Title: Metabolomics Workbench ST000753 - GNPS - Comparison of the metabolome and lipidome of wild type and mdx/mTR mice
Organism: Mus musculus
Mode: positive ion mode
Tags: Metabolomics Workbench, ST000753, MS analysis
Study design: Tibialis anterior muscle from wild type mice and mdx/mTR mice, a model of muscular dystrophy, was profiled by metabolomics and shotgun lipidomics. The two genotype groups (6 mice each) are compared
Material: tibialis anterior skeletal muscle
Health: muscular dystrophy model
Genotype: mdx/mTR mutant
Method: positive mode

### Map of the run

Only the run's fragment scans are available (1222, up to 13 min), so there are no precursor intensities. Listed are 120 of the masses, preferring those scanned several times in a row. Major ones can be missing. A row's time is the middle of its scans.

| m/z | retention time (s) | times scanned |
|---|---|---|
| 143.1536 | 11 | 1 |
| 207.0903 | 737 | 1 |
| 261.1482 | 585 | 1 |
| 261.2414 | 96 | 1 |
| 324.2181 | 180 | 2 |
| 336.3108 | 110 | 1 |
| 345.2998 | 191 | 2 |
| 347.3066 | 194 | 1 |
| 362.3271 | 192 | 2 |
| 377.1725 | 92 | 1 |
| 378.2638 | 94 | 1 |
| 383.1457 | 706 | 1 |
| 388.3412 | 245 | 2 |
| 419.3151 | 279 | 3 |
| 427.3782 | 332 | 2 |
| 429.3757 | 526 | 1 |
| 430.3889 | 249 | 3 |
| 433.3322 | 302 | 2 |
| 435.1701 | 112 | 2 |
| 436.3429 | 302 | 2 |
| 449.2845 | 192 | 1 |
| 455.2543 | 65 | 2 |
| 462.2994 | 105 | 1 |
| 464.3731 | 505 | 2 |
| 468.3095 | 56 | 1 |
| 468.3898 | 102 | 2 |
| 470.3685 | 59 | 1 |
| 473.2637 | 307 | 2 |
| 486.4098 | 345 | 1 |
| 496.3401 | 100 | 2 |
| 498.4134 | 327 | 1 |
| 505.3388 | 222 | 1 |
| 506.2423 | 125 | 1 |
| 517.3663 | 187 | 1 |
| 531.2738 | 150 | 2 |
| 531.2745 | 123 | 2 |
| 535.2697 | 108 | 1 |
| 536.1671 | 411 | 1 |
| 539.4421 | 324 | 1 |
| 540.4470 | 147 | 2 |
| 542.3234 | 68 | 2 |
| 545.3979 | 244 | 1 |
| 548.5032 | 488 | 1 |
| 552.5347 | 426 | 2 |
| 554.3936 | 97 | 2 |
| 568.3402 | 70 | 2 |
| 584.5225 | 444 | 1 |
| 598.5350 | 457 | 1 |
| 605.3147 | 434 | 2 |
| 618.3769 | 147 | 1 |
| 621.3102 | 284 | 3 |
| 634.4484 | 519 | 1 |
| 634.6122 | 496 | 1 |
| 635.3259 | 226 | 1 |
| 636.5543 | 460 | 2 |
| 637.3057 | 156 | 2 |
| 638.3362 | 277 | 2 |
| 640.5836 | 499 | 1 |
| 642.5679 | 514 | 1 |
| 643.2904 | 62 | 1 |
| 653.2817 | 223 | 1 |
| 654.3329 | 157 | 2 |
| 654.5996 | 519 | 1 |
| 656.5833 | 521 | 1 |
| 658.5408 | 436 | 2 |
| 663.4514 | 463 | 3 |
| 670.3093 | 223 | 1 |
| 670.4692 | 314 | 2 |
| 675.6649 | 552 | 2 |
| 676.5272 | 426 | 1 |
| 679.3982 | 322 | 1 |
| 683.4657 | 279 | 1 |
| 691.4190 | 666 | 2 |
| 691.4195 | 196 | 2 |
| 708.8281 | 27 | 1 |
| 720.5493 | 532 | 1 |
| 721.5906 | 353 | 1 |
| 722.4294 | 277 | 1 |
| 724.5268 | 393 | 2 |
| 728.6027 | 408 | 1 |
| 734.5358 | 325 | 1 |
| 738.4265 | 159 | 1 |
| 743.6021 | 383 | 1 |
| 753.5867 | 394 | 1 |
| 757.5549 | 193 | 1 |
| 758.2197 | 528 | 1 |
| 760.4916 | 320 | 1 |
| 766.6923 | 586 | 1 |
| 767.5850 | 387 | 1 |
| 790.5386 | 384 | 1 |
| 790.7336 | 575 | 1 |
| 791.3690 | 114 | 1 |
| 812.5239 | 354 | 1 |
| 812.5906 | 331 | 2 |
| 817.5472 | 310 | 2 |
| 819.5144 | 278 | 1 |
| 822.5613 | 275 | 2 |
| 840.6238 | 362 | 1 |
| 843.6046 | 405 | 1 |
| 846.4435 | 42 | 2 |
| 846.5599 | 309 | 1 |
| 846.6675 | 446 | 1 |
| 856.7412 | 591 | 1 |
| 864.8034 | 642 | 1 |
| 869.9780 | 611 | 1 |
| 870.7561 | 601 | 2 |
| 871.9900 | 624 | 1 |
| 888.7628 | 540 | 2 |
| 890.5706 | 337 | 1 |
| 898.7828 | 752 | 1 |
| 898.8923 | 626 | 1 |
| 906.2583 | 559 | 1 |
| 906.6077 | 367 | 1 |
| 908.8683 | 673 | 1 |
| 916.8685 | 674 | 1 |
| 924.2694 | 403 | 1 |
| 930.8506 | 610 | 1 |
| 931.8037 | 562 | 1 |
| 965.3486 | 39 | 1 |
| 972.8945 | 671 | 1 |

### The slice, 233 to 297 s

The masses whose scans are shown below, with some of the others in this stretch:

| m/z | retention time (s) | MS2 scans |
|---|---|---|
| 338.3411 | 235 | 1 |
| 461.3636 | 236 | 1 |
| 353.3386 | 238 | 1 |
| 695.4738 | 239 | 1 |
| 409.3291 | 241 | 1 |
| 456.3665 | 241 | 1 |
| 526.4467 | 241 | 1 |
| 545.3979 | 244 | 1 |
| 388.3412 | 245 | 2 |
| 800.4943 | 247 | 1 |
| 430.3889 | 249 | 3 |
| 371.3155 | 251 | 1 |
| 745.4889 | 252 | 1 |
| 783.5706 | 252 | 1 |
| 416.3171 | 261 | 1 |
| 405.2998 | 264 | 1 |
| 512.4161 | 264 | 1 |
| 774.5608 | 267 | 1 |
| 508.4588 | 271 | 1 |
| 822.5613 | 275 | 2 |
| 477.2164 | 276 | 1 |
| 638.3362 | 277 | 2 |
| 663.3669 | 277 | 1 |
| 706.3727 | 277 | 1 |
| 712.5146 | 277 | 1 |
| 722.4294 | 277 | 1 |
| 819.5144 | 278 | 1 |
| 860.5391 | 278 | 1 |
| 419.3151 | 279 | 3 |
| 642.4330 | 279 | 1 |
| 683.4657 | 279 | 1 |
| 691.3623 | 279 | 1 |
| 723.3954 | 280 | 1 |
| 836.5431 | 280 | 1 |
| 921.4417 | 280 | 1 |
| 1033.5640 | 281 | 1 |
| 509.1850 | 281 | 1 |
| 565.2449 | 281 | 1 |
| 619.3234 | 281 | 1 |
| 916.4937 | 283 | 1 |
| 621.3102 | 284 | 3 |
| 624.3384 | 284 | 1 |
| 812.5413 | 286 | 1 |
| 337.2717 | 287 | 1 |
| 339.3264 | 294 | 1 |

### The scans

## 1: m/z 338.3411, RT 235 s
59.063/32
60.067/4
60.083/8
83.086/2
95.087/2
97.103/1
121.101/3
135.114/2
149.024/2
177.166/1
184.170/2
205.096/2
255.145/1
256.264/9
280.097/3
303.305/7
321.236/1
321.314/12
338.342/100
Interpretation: The ion is C22H44NO+.

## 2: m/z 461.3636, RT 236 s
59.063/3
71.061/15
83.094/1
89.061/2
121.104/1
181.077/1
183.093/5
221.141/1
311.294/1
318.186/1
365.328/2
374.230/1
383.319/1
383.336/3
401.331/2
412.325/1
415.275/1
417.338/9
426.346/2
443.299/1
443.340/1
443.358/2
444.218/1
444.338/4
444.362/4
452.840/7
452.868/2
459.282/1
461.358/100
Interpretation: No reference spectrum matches. No formula scored well. Neutral losses: NH3 to 444.338. Small ions: 71.061 C3H7N2+.

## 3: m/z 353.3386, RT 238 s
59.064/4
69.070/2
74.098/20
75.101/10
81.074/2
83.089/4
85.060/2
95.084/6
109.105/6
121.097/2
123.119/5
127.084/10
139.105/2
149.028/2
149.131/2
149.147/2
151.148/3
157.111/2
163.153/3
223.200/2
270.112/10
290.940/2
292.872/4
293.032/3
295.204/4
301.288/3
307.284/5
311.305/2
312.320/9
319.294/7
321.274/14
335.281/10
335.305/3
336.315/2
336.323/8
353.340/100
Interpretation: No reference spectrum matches. No formula scored well. Small ions: 151.148 C11H19+, 69.070 C5H9+.

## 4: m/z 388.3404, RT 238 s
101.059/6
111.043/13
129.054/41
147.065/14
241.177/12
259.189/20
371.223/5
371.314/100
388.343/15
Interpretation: Likely Di(2-ethylhexyl) adipate, CCCCC(CC)COC(=O)CCCCC(=O)OCC(CC)CCCC (C22H42O4, [M+NH4]+). (p = 0.85). Likely class: Fatty Acyls.
Structure candidates for C22H42O4 [M+NH4]+, most likely first:
  Di(2-ethylhexyl) adipate, CCCCC(CC)COC(=O)CCCCC(=O)OCC(CC)CCCC: 85%
  Dioctyl adipate, CCCCCCCCOC(=O)CCCCC(=O)OCCCCCCCC: 7%
  not listed: 8%
Peak assignments:
  101.059 = C5H9O2+
  111.043 = C6H7O2+
  129.054 = C6H9O3+
  147.065 = C6H11O4+
  259.189 = C14H27O4+ (piece *OC(=O)CCCCC(=O)OCC(CC)CCCC)
  371.314 = C22H43O4+ loss of NH3
  388.343 = C22H46NO4+ (precursor)

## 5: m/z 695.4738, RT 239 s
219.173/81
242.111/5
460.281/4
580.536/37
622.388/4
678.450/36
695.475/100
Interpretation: Ion formula probably C40H63N4O6+. (p = 0.67).
Peak assignments:
  242.111 = C10H16N3O4+
  622.388 = C36H52N3O6+ loss of C4H11N
  678.450 = C40H60N3O6+ loss of NH3
  695.475 = C40H63N4O6+ (precursor)

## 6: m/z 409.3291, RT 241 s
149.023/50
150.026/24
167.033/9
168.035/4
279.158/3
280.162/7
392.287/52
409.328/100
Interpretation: Ion formula probably C23H46NaO4+. Another ion of the same compound would help confirm this.

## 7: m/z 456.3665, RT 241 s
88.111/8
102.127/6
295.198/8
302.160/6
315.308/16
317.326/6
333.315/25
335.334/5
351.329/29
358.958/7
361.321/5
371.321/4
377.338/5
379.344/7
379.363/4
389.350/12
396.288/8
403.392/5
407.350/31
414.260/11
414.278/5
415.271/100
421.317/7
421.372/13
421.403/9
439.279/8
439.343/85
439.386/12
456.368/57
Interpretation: Ion formula probably C26H50NO5+. A better scan would help confirm this.

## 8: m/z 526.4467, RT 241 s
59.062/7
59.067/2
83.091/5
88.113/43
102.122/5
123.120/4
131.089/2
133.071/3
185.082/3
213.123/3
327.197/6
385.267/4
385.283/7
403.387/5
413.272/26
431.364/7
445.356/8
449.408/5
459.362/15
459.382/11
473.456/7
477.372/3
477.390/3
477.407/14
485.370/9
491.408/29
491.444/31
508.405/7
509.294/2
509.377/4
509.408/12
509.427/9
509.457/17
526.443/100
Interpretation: Ion formula probably C31H60NO5+.

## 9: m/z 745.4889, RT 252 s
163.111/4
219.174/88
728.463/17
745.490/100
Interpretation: [M+NH4]+ of C44H61N3O6; best candidate, uncertain: CC(C)(C)c1cc(Cn2c(=O)n(Cc3cc(C(C)(C)C)c(O)c(C(C)(C)C)c3)c(=O)n(Cc3cc(C(C)(C)C)c(O)c(C(C)(C)C)c3)c2=O)ccc1O. (p = 0.67).
Structure candidates for C44H61N3O6 [M+NH4]+, most likely first:
  CC(C)(C)c1cc(Cn2c(=O)n(Cc3cc(C(C)(C)C)c(O)c(C(C)(C)C)c3)c(=O)n(Cc3cc(C(C)(C)C)c(O)c(C(C)(C)C)c3)c2=O)ccc1O: 67%
  not listed: 33%
Peak assignments:
  163.111 = C11H15O+
  219.174 = C15H23O+
  728.463 = C44H62N3O6+ loss of NH3
  745.490 = C44H65N4O6+ (precursor)

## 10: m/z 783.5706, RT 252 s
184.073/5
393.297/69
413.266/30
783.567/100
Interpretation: Ion C46H80NaO8+, likely [M+Na]+ of C46H80O8; structure open. (p = 0.83)

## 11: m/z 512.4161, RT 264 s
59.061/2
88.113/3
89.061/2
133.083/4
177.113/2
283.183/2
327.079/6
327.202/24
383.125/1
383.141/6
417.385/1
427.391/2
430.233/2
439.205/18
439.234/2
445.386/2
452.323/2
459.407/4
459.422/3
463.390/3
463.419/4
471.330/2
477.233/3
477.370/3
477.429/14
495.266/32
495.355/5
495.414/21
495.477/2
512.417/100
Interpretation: Ion formula probably C26H58NO8+.

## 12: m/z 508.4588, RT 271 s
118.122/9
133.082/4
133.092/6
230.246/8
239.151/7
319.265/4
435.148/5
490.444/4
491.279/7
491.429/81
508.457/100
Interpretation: Tentatively 2-[2-[2-[2-(2-octadecoxyethoxy)ethoxy]ethoxy]ethoxy]ethanol, CCCCCCCCCCCCCCCCCCOCCOCCOCCOCCOCCO or a related isomer (C28H58O6, [M+NH4]+). (p = 0.51).
Peak assignments:
  230.246 = C14H32NO+
  490.444 = C28H60NO5+ loss of H2O
  491.429 = C28H59O6+ loss of NH3
  508.457 = C28H62NO6+ (precursor)

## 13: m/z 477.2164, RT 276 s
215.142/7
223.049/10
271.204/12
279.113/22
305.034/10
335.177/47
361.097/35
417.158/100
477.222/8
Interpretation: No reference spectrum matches. Formula candidates: C31H29N2O3+ 0.10.

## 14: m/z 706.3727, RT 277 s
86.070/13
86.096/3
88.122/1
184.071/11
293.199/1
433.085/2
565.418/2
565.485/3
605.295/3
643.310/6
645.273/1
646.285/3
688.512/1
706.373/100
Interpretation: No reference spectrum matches. No formula scored well. Small ions: 86.096 C5H12N+, 86.070 C3H8N3+.

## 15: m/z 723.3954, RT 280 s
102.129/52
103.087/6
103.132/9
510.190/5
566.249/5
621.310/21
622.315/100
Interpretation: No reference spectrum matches. No formula scored well. Small ions: 103.087 C4H11N2O+, 102.129 C6H16N+.

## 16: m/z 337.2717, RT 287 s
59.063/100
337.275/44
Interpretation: Ion formula probably C21H37O3+. Possibly formed in the source.

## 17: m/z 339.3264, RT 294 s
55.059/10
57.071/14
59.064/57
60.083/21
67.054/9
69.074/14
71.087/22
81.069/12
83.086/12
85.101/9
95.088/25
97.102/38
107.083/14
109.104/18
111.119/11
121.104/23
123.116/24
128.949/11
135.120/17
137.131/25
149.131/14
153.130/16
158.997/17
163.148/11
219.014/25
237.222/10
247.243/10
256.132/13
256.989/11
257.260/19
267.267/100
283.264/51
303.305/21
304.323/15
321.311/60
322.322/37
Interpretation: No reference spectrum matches. No formula scored well. Neutral losses: 2 H2O to 303.305, C4H8 to 283.264. Small ions: 123.116 C9H15+, 97.102 C7H13+, 85.101 C6H13+, 83.086 C6H11+, 71.087 C5H11+, 67.054 C5H7+, 57.071 C4H9+.

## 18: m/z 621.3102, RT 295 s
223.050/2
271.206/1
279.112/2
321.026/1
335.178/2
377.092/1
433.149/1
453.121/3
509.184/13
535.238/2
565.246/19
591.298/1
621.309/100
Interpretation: Ion formula probably C33H51O7P2+. (p = 0.62).
Structure candidates for C33H50O7P2 [M+H]+, most likely first:
  CC(C)(C)c1ccc(OP2OCC3(CO2)COP(=O)(Oc2ccc(C(C)(C)C)cc2C(C)(C)C)OC3)c(C(C)(C)C)c1: 39%
  not listed: 61%
Peak assignments:
  223.050 = C4H17O6P2+
  271.206 = C19H27O+
  321.026 = C11H15O7P2+
  377.092 = C15H23O7P2+
  453.121 = C21H27O7P2+
  509.184 = C25H35O7P2+
  535.238 = C28H41O6P2+ loss of C5H10O
  565.246 = C29H43O7P2+ loss of C4H8
  591.298 = C32H49O6P2+ loss of CH2O
  621.309 = C33H51O7P2+ (precursor)

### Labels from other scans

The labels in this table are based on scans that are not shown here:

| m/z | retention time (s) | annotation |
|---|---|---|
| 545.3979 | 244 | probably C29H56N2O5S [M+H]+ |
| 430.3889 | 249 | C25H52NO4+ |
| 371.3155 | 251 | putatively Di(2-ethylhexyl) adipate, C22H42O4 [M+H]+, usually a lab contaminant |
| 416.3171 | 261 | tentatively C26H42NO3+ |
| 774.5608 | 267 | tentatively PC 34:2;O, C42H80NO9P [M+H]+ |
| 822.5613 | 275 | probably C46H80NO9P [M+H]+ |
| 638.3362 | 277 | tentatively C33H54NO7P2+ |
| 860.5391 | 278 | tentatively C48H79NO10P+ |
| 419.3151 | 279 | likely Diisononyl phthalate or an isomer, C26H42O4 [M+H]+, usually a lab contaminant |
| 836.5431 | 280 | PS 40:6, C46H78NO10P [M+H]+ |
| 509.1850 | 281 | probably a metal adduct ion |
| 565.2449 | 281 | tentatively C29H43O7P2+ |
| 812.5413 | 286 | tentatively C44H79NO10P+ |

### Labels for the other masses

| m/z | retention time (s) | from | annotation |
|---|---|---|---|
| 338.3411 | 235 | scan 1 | probably C22H44NO+ |
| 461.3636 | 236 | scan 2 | no label |
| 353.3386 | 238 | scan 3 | no label |
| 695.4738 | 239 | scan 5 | tentatively C40H63N4O6+ |
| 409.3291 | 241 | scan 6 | tentatively C23H46NaO4+ |
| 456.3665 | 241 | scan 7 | tentatively C26H50NO5+ |
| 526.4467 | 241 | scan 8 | tentatively C31H60NO5+ |
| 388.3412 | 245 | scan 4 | likely Di(2-ethylhexyl) adipate, C22H42O4 [M+NH4]+, usually a lab contaminant |
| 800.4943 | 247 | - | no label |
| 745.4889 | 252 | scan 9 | tentatively CC(C)(C)c1cc(Cn2c(=O)n(Cc3cc(C(C)(C)C)c(O)c(C(C)(C)C)c3)c(=O)n(Cc3cc(C(C)(C)C)c(O)c(C(C)(C)C)c3)c2=O)ccc1O, C44H61N3O6 [M+NH4]+, usually a lab contaminant |
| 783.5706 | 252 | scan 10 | probably C46H80O8 [M+Na]+ |
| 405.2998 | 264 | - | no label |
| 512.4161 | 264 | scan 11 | tentatively C26H58NO8+ |
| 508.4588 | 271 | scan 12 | tentatively 2-[2-[2-[2-(2-octadecoxyethoxy)ethoxy]ethoxy]ethoxy]ethanol or an isomer, C28H58O6 [M+NH4]+, usually a lab contaminant |
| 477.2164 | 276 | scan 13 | no label |
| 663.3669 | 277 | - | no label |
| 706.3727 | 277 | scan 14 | no label |
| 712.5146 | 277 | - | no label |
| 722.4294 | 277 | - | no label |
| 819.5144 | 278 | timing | probably [M+H-NH3]+ of the molecule that gives 836.5431 (PS 40:6) |
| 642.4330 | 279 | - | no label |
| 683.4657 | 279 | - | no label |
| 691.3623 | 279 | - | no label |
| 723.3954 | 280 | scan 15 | no label |
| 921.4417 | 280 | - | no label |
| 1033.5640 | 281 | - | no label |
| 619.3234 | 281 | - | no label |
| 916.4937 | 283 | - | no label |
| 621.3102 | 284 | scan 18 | tentatively C33H51O7P2+ |
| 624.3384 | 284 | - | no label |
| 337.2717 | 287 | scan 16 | tentatively C21H37O3+ |
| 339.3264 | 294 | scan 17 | no label |

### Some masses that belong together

- At 280 s, 2 masses probably come from one molecule, PS 40:6 (C46H78NO10P): 836.5431 [M+H]+ and 819.5144 [M+H-NH3]+.